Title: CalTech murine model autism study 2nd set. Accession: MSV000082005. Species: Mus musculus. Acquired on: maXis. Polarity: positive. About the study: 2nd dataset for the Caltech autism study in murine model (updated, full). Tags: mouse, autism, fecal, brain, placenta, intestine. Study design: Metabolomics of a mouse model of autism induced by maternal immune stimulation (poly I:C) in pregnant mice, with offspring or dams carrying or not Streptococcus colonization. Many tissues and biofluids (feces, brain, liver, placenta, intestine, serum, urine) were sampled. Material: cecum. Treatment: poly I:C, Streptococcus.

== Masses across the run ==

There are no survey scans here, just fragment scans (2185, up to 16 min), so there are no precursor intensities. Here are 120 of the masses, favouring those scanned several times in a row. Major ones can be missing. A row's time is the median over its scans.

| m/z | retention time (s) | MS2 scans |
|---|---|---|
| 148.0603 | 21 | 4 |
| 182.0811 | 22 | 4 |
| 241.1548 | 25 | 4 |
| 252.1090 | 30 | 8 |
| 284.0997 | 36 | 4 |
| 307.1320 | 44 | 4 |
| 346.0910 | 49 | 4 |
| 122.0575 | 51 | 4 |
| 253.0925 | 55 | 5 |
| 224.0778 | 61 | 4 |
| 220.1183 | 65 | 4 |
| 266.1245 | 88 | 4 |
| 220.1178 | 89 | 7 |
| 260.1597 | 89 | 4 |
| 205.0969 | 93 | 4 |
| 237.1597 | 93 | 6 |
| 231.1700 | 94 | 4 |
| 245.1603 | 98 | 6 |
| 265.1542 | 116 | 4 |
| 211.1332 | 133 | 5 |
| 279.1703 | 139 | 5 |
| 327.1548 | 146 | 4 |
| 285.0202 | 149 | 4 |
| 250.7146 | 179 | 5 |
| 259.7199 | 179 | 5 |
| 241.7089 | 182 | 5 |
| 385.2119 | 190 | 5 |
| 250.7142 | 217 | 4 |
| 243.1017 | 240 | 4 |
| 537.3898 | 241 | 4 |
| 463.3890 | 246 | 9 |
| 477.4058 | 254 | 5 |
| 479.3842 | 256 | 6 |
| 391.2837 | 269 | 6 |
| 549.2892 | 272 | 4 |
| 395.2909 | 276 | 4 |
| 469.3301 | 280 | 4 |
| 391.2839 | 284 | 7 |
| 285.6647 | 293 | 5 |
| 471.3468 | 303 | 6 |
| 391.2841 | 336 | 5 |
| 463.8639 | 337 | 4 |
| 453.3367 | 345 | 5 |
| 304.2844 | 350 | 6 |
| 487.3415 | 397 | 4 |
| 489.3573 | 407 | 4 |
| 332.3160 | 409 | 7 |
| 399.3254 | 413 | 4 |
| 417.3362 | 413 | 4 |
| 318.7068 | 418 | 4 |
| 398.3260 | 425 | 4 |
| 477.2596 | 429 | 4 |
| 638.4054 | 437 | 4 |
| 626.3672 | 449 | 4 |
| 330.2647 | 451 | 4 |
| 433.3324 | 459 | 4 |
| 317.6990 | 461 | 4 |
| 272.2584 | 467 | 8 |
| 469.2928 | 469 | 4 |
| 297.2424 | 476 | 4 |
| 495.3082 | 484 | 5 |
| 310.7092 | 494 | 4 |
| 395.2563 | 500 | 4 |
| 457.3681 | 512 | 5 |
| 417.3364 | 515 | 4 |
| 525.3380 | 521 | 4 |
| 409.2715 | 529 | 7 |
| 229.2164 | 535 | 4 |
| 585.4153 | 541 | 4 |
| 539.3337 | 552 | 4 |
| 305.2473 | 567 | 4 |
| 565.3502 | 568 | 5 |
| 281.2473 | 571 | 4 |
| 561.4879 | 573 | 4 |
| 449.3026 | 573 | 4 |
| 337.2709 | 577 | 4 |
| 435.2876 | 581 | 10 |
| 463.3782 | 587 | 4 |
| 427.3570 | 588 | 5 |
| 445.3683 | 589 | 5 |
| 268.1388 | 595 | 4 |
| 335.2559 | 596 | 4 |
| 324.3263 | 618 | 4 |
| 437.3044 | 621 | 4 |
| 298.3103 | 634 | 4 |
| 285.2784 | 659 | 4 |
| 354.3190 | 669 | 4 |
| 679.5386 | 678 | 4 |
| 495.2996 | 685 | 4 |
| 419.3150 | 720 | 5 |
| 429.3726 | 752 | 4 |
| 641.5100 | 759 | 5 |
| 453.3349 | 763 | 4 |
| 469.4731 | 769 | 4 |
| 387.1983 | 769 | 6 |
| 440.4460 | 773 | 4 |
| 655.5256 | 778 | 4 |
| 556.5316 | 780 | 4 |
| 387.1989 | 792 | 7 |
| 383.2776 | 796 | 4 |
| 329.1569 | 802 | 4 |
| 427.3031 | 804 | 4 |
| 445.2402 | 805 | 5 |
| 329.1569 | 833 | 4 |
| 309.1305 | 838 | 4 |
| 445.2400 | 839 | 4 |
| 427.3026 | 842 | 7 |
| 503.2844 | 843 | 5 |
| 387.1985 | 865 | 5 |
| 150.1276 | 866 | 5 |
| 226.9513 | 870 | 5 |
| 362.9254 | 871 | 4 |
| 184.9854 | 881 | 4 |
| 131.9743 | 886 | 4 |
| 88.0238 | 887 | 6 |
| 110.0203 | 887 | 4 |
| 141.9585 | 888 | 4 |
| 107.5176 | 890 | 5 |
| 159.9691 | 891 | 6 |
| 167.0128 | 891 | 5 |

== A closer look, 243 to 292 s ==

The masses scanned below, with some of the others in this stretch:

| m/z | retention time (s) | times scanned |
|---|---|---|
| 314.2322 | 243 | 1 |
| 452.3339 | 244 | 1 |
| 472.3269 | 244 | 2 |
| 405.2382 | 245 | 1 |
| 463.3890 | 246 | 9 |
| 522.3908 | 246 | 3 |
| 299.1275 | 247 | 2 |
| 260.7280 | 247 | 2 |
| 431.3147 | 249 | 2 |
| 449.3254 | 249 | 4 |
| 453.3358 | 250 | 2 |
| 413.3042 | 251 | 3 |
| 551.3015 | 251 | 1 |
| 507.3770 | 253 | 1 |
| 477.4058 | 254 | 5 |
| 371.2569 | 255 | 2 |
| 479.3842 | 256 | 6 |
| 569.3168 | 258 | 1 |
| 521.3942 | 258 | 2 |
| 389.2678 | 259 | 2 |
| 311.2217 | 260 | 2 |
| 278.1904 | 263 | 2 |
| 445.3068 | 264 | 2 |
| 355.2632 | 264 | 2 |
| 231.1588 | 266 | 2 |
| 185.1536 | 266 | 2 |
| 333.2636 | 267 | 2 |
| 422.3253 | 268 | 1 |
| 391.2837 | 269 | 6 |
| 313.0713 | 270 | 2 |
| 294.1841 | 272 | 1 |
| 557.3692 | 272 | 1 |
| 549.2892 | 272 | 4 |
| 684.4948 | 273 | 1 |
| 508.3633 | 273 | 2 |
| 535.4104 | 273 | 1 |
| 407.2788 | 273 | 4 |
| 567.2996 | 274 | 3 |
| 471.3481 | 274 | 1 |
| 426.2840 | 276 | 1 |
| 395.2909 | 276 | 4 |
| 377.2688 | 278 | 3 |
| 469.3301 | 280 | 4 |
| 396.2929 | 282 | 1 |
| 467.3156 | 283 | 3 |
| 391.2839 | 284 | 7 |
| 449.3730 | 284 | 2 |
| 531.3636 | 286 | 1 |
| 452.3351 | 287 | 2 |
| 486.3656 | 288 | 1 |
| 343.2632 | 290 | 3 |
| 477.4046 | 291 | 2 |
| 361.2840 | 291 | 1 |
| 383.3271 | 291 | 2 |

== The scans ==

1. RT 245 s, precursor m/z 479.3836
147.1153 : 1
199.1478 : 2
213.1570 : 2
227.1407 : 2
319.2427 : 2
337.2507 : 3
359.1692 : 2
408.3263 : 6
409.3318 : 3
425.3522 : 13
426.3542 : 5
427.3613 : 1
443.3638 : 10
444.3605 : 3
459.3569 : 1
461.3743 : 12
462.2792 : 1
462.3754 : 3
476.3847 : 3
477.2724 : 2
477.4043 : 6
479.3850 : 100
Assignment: Likely Putrescine-CA, CC(CCC(=O)NCCCCN)C1CCC2C3C(O)CC4CC(O)CCC4(C)C3CC(O)C12C or a close isomer (C28H50N2O4, [M+H]+). (p = 0.86). Likely class: Steroids and steroid derivatives.
Possible structures for C28H50N2O4 [M+H]+ (probability):
Putrescine-CA, CC(CCC(=O)NCCCCN)C1CCC2C3C(O)CC4CC(O)CCC4(C)C3CC(O)C12C (46%)
CC(CCC(=O)NCCCCN)C1CCC2C3C(O)C(O)C4CC(O)CCC4(C)C3CCC12C (in silico) (3%)
none of these (51%)
Peak assignments:
479.3850 C28H51N2O4+ (precursor)
461.3743 C28H49N2O3+ (loss of H2O)
443.3638 C28H47N2O2+ (loss of 2 H2O)
425.3522 C28H45N2O+ (loss of 3 H2O)
408.3263 C28H42NO+
337.2507 C19H33N2O3+
227.1407 C11H19N2O3+
199.1478 C15H19+

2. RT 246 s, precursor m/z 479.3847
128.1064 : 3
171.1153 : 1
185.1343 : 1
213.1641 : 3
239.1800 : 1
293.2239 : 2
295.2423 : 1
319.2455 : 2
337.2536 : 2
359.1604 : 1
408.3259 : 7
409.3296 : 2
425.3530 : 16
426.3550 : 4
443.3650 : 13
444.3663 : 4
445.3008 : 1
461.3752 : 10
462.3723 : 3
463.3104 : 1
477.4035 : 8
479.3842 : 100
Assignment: Likely Putrescine-CA, CC(CCC(=O)NCCCCN)C1CCC2C3C(O)CC4CC(O)CCC4(C)C3CC(O)C12C or a close isomer (C28H50N2O4, [M+H]+). (p = 0.86). Likely class: Steroids and steroid derivatives.
Possible structures for C28H50N2O4 [M+H]+ (probability):
Putrescine-CA, CC(CCC(=O)NCCCCN)C1CCC2C3C(O)CC4CC(O)CCC4(C)C3CC(O)C12C (47%)
CC(CCC(=O)NCCCCN)C1CCC2C3C(O)C(O)C4CC(O)CCC4(C)C3CCC12C (in silico) (3%)
none of these (50%)
Peak assignments:
479.3842 C28H51N2O4+ (precursor)
461.3752 C28H49N2O3+ (loss of H2O)
443.3650 C28H47N2O2+ (loss of 2 H2O)
425.3530 C28H45N2O+ (loss of 3 H2O)
408.3259 C28H42NO+
293.2239 C17H29N2O2+
239.1800 C18H23+
213.1641 C16H21+
185.1343 C14H17+
128.1064 C7H14NO+

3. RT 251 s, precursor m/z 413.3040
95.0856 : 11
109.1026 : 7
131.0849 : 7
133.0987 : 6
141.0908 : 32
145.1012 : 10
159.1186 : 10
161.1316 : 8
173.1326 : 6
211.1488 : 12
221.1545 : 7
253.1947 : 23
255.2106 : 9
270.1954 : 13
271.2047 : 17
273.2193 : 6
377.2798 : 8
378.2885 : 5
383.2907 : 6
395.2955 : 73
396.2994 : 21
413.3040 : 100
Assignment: The ion is C27H41O3+. (p = 1.00). Likely class: Steroids and steroid derivatives.
Peak assignments:
413.3040 C27H41O3+ (precursor)
395.2955 C27H39O2+ (loss of H2O)
271.2047 C19H27O+
255.2106 C19H27+
253.1947 C19H25+
221.1545 C14H21O2+
211.1488 C16H19+
173.1326 C13H17+
161.1316 C12H17+
145.1012 C11H13+
141.0908 C8H13O2+
131.0849 C10H11+
109.1026 C8H13+
95.0856 C7H11+

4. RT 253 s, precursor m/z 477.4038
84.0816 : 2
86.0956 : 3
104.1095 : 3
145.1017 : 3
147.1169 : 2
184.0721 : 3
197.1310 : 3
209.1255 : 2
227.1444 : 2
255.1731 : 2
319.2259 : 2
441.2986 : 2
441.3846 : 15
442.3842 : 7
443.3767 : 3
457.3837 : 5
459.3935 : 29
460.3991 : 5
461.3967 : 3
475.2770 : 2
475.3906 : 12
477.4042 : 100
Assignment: Ion C29H53N2O3+, likely [M+H]+ of C29H52N2O3; structure open. (p = 0.88). Likely class: Steroids and steroid derivatives.
Peak assignments:
477.4042 C29H53N2O3+ (precursor)
459.3935 C29H51N2O2+ (loss of H2O)
441.3846 C29H49N2O+ (loss of 2 H2O)
319.2259 C20H31O3+
255.1731 C18H23O+
227.1444 C16H19O+
147.1169 C11H15+
145.1017 C11H13+
86.0956 C5H12N+
84.0816 C5H10N+

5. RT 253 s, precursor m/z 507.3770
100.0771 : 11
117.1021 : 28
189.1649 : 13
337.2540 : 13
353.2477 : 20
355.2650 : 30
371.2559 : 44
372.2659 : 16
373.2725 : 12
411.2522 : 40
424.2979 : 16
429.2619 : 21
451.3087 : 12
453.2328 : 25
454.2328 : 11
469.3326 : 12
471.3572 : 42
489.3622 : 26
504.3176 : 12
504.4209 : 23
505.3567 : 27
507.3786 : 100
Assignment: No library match. Formula: undetermined. Precursor loses 2 H2O to 471.3572. Small ions: 117.1021 C5H13N2O+, 100.0771 C5H10NO+.

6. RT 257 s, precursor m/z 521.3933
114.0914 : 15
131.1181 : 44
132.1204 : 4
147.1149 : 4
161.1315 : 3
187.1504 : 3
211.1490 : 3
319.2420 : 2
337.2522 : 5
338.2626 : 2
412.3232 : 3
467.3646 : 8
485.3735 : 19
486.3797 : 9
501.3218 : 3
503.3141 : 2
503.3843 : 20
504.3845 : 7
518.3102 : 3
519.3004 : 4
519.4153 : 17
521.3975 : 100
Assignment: Ion C30H53N2O5+, likely [M+H]+ of C30H52N2O5; structure open. (p = 0.95). Likely class: Steroids and steroid derivatives.
Peak assignments:
521.3975 C30H53N2O5+ (precursor)
503.3843 C30H51N2O4+ (loss of H2O)
485.3735 C30H49N2O3+ (loss of 2 H2O)
467.3646 C30H47N2O2+ (loss of 3 H2O)
412.3232 C27H42NO2+
211.1490 C16H19+
161.1315 C12H17+
131.1181 C6H15N2O+
114.0914 C6H12NO+

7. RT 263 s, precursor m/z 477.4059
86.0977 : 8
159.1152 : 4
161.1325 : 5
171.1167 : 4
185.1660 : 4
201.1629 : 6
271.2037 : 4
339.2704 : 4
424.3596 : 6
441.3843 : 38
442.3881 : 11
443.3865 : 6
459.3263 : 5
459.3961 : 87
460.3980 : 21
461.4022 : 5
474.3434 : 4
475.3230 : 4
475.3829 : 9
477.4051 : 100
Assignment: Ion C29H53N2O3+, likely [M+H]+ of C29H52N2O3; structure open. (p = 0.94). Likely class: Steroids and steroid derivatives.
Possible structures for C29H52N2O3 [M+H]+ (probability):
CC(CCC(=O)NCCCCCN)C1CCC2C3CCC4CC(O)CCC4(C)C3CC(O)C12C (in silico) (11%)
none of these (89%)
Peak assignments:
477.4051 C29H53N2O3+ (precursor)
459.3961 C29H51N2O2+ (loss of H2O)
441.3843 C29H49N2O+ (loss of 2 H2O)
424.3596 C29H46NO+ (loss of 2 H2O + NH3)
271.2037 C14H27N2O3+
201.1629 C15H21+
185.1660 C10H21N2O+
171.1167 C13H15+
161.1325 C12H17+
86.0977 C5H12N+

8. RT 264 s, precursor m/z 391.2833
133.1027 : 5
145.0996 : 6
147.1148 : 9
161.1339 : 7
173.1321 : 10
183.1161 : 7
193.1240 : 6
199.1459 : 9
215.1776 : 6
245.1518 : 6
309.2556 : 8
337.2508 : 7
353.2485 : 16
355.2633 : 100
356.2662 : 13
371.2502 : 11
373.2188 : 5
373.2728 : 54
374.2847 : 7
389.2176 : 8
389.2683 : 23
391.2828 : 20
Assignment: The ion is C24H39O4+. (p = 1.00). Likely class: Steroids and steroid derivatives.
Peak assignments:
391.2828 C24H39O4+ (precursor)
373.2728 C24H37O3+ (loss of H2O)
355.2633 C24H35O2+ (loss of 2 H2O)
337.2508 C24H33O+ (loss of 3 H2O)
193.1240 C12H17O2+
183.1161 C14H15+
173.1321 C13H17+
161.1339 C12H17+

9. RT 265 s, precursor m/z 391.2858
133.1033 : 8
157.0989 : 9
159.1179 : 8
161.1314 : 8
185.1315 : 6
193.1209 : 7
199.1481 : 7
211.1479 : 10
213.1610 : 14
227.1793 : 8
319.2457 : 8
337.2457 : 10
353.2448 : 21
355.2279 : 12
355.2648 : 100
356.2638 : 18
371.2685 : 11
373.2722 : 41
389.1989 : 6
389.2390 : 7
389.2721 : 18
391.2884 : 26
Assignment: The ion is C24H39O4+. (p = 1.00). Likely class: Steroids and steroid derivatives.
Peak assignments:
391.2884 C24H39O4+ (precursor)
373.2722 C24H37O3+ (loss of H2O)
355.2648 C24H35O2+ (loss of 2 H2O)
227.1793 C17H23+
211.1479 C16H19+
199.1481 C15H19+
185.1315 C14H17+
159.1179 C12H15+

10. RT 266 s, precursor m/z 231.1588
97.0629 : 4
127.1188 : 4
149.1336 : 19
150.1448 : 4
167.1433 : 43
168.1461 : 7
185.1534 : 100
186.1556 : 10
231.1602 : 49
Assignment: Ion C12H23O4+, likely [M+H]+ of C12H22O4; structure open. (p = 0.96).
Peak assignments:
231.1602 C12H23O4+ (precursor)
185.1534 C11H21O2+ (loss of CH2O2)
167.1433 C11H19O+ (loss of CH2O2 + H2O)
149.1336 C11H17+

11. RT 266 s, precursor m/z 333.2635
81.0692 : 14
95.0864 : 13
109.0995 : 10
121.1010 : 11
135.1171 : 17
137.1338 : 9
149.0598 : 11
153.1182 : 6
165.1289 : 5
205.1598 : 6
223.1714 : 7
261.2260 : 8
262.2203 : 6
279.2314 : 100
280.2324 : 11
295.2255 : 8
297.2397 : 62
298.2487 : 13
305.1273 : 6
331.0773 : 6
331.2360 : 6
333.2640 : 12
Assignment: Ion C18H37O5+, likely [M+H]+ of C18H36O5; structure open. (p = 0.94). Likely class: Fatty Acyls.
Peak assignments:
333.2640 C18H37O5+ (precursor)
279.2314 C18H31O2+ (loss of 3 H2O)
165.1289 C11H17O+
137.1338 C10H17+
135.1171 C10H15+
121.1010 C9H13+
95.0864 C7H11+
81.0692 C6H9+

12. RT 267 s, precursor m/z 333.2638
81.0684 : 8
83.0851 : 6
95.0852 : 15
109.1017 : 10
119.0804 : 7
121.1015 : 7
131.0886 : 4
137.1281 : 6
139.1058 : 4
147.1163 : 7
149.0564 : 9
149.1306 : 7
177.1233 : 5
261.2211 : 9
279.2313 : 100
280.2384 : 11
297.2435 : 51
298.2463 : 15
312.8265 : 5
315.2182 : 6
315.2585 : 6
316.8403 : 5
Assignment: Ion C18H37O5+, likely [M+H]+ of C18H36O5; structure open. (p = 0.94). Likely class: Fatty Acyls.
Peak assignments:
297.2435 C18H33O3+ (loss of 2 H2O)
279.2313 C18H31O2+ (loss of 3 H2O)
261.2211 C18H29O+
147.1163 C11H15+
121.1015 C9H13+
109.1017 C8H13+
95.0852 C7H11+
83.0851 C6H11+

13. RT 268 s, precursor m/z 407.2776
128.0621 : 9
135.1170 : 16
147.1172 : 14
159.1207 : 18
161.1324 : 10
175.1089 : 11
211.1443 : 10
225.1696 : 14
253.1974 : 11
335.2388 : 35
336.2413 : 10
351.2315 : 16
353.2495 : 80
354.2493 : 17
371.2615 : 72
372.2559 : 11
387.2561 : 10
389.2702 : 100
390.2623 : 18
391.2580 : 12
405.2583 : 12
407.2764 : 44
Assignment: The ion is C24H39O5+. (p = 0.98). Likely class: Steroids and steroid derivatives.
Peak assignments:
407.2764 C24H39O5+ (precursor)
389.2702 C24H37O4+ (loss of H2O)
371.2615 C24H35O3+ (loss of 2 H2O)
353.2495 C24H33O2+ (loss of 3 H2O)
335.2388 C24H31O+
161.1324 C12H17+
147.1172 C11H15+
135.1170 C10H15+

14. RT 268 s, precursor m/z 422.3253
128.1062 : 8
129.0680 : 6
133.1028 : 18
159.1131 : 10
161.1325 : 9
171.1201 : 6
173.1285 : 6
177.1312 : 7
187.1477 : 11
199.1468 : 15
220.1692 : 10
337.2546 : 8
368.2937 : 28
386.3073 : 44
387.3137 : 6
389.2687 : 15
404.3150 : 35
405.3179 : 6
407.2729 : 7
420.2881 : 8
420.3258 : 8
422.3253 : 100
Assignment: The ion is C25H44NO4+. (p = 0.95). Likely class: Steroids and steroid derivatives.
Peak assignments:
422.3253 C25H44NO4+ (precursor)
404.3150 C25H42NO3+ (loss of H2O)
386.3073 C25H40NO2+ (loss of 2 H2O)
368.2937 C25H38NO+ (loss of 3 H2O)
337.2546 C24H33O+
220.1692 C14H22NO+
187.1477 C14H19+
161.1325 C12H17+
128.1062 C7H14NO+

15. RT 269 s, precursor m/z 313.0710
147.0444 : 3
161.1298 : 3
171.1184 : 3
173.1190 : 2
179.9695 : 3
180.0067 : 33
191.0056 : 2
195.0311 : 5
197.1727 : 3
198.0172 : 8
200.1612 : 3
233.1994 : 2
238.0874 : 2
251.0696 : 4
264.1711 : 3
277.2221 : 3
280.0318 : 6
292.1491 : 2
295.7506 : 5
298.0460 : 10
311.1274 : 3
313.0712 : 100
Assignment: The ion is C17H13O6+. (p = 0.97).
Possible structures for C17H12O6 [M+H]+ (probability):
Betavulgarin, COc1c2c(cc3occ(-c4ccccc4O)c(=O)c13)OCO2 (24%)
Irisone A, COc1ccccc1-c1coc2cc3c(c(O)c2c1=O)OCO3 (5%)
none of these (71%)
Peak assignments:
313.0712 C17H13O6+ (precursor)
298.0460 C16H10O6+•
251.0696 C16H11O3+ (loss of CH2O3)
198.0172 C8H6O6+•
147.0444 C9H7O2+

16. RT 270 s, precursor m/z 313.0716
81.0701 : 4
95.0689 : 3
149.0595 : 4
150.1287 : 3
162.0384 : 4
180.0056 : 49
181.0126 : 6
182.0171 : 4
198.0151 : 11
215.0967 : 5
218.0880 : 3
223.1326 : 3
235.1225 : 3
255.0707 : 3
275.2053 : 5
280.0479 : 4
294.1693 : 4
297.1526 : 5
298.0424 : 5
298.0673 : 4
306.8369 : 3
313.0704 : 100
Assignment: The ion is C17H13O6+. (p = 0.98). Likely class: Isoflavonoids.
Possible structures for C17H12O6 [M+H]+ (probability):
Betavulgarin, COc1c2c(cc3occ(-c4ccccc4O)c(=O)c13)OCO2 (24%)
Irisone A, COc1ccccc1-c1coc2cc3c(c(O)c2c1=O)OCO3 (13%)
COc1c2c(cc3c(=O)c(-c4ccc(O)cc4)coc13)OCO2 (10%)
COc1ccc(-c2coc3cc(C(=O)O)cc(O)c3c2=O)cc1 (10%)
none of these (43%)
Peak assignments:
313.0704 C17H13O6+ (precursor)
198.0151 C8H6O6+•
181.0126 C8H5O5+
149.0595 C9H9O2+

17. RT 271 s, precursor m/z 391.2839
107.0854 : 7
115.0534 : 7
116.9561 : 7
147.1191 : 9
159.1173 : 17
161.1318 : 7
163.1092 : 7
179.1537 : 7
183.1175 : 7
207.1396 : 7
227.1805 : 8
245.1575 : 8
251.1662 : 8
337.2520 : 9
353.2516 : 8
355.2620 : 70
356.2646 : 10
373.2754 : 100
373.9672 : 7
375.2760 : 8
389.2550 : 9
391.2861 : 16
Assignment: The ion is C24H39O4+. (p = 1.00). Likely class: Steroids and steroid derivatives.
Peak assignments:
391.2861 C24H39O4+ (precursor)
373.2754 C24H37O3+ (loss of H2O)
355.2620 C24H35O2+ (loss of 2 H2O)
337.2520 C24H33O+ (loss of 3 H2O)
251.1662 C15H23O3+
227.1805 C17H23+
207.1396 C13H19O2+
183.1175 C14H15+
161.1318 C12H17+
159.1173 C12H15+
115.0534 C9H7+
107.0854 C8H11+

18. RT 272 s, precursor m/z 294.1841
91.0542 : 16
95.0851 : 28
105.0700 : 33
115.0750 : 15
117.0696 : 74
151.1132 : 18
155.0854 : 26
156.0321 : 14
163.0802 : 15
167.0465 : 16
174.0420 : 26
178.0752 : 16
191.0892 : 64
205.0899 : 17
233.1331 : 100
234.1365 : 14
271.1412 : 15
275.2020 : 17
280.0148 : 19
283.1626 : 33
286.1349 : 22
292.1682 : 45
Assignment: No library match. Formula: undetermined. Small ions: 155.0854 C12H11+, 151.1132 C10H15O+, 117.0696 C9H9+, 105.0700 C8H9+, 91.0542 C7H7+.

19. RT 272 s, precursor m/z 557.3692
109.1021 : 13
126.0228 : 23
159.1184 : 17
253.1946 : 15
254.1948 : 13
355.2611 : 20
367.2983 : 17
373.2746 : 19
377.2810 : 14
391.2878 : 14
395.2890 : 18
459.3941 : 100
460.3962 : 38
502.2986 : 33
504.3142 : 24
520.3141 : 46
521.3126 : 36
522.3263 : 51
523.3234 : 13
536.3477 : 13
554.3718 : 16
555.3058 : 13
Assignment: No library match. Formula: undetermined. Precursor loses H3PO4 to 459.3941. Small ions: 109.1021 C8H13+.

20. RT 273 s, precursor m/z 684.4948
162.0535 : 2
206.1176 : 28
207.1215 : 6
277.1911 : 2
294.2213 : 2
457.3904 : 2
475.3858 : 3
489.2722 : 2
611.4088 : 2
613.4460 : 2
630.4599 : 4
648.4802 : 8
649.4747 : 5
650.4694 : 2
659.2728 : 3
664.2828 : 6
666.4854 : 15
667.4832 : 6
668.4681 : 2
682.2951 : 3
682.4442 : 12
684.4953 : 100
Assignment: Ion formula probably C40H66N3O6+. (p = 0.60).
Peak assignments:
684.4953 C40H66N3O6+ (precursor)
668.4681 C39H62N3O6+ (loss of CH4)
666.4854 C40H64N3O5+ (loss of H2O)
613.4460 C38H61O6+ (loss of C2H5N3)
611.4088 C36H55N2O6+ (loss of C4H11N)
457.3904 C27H53O5+
294.2213 C21H28N+
277.1911 C16H25N2O2+
206.1176 C12H16NO2+

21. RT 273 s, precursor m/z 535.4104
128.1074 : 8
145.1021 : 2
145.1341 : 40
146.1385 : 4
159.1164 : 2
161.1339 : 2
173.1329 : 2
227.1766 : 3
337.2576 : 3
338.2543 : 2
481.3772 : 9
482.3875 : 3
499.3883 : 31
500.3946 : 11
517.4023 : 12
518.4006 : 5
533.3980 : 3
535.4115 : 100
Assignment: Ion C31H55N2O5+, likely [M+H]+ of C31H54N2O5; structure open. (p = 0.96). Likely class: Steroids and steroid derivatives.
Possible structures for C31H54N2O5 [M+H]+ (probability):
CC(=O)NCCCCCNC(=O)CCC(C)C1CCC2C3C(O)C(O)C4CC(O)CCC4(C)C3CCC12C (in silico) (16%)
none of these (84%)
Peak assignments:
535.4115 C31H55N2O5+ (precursor)
517.4023 C31H53N2O4+ (loss of H2O)
499.3883 C31H51N2O3+ (loss of 2 H2O)
227.1766 C12H23N2O2+
173.1329 C13H17+
161.1339 C12H17+
159.1164 C12H15+
145.1341 C7H17N2O+
145.1021 C11H13+
128.1074 C7H14NO+

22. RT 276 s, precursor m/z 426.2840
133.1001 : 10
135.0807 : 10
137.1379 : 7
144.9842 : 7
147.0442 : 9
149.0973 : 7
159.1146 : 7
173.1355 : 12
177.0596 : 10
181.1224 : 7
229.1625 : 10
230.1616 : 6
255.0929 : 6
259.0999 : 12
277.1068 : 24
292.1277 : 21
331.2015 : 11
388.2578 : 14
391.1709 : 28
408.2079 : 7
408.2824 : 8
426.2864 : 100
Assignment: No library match. Formula: undetermined. Small ions: 149.0973 C10H13O+.

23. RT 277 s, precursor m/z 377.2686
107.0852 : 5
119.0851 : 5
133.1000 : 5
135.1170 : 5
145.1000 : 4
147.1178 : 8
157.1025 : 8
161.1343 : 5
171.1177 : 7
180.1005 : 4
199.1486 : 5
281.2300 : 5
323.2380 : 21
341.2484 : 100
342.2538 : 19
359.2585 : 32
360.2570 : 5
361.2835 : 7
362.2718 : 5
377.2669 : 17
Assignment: The ion is C23H37O4+. (p = 0.99). Likely class: Steroids and steroid derivatives.
Peak assignments:
377.2669 C23H37O4+ (precursor)
359.2585 C23H35O3+ (loss of H2O)
341.2484 C23H33O2+ (loss of 2 H2O)
323.2380 C23H31O+ (loss of 3 H2O)
199.1486 C15H19+
171.1177 C13H15+
157.1025 C12H13+
147.1178 C11H15+
135.1170 C10H15+
119.0851 C9H11+
107.0852 C8H11+

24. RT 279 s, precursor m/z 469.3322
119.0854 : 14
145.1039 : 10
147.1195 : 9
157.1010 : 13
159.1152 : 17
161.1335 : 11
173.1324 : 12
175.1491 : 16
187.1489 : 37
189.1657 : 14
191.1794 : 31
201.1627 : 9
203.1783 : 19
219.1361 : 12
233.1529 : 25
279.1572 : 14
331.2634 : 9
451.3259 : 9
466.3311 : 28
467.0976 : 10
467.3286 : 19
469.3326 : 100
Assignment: The ion is C30H45O4+. (p = 0.98).
Peak assignments:
331.2634 C22H35O2+
233.1529 C15H21O2+
203.1783 C15H23+
201.1627 C15H21+
191.1794 C14H23+
187.1489 C14H19+
175.1491 C13H19+
173.1324 C13H17+
161.1335 C12H17+
157.1010 C12H13+
119.0854 C9H11+

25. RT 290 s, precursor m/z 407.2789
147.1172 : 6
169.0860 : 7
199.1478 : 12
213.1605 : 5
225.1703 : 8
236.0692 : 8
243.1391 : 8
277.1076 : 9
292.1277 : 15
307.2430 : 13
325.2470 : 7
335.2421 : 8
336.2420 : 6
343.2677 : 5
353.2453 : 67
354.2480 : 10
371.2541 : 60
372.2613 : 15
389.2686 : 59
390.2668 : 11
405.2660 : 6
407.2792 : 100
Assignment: The ion is C24H39O5+. A better scan would help confirm this.

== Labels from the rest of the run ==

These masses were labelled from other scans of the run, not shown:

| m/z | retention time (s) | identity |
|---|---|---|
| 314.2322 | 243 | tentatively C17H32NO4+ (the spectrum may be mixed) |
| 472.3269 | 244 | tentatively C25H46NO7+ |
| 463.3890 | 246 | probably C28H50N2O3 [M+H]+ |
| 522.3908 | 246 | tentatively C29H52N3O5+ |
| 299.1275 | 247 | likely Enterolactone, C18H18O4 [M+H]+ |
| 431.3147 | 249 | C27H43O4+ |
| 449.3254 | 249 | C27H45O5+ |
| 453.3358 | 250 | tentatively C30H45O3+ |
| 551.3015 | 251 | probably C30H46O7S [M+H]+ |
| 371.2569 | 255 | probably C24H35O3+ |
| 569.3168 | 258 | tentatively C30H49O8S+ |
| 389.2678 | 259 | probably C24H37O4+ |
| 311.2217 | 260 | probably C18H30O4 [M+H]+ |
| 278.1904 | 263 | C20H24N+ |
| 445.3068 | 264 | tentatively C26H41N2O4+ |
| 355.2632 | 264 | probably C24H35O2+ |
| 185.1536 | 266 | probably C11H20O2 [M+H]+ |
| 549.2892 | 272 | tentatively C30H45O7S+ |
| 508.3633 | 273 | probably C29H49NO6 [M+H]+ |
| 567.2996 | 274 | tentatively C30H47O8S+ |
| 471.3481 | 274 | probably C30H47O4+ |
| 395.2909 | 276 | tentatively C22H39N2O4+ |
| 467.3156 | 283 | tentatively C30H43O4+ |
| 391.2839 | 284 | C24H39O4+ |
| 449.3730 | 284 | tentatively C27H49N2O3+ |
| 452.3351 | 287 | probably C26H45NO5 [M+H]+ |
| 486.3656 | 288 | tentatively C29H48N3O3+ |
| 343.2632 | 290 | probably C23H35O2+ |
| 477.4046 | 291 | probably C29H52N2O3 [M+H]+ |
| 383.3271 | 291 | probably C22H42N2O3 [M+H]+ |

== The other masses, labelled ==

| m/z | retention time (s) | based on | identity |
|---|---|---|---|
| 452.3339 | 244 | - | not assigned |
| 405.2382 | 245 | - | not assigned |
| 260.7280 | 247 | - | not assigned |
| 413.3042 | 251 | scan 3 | C27H41O3+ |
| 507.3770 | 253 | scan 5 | not assigned |
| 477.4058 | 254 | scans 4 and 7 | probably C29H52N2O3 [M+H]+ |
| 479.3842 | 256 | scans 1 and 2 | likely Putrescine-CA or an isomer, C28H50N2O4 [M+H]+ |
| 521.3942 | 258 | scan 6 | probably C30H52N2O5 [M+H]+ |
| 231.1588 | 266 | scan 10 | probably C12H22O4 [M+H]+ |
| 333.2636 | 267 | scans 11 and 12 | probably C18H36O5 [M+H]+ |
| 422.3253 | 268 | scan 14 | C25H44NO4+ |
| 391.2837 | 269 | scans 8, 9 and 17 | C24H39O4+ |
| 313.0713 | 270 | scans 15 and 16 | C17H13O6+ |
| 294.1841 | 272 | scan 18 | not assigned |
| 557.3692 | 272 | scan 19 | not assigned |
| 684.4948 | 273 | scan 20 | tentatively C40H66N3O6+ |
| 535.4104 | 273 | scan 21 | probably C31H54N2O5 [M+H]+ |
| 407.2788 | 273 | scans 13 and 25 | C24H39O5+ |
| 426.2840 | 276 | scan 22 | not assigned |
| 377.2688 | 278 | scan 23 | C23H37O4+ |
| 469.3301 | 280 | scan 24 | C30H45O4+ |
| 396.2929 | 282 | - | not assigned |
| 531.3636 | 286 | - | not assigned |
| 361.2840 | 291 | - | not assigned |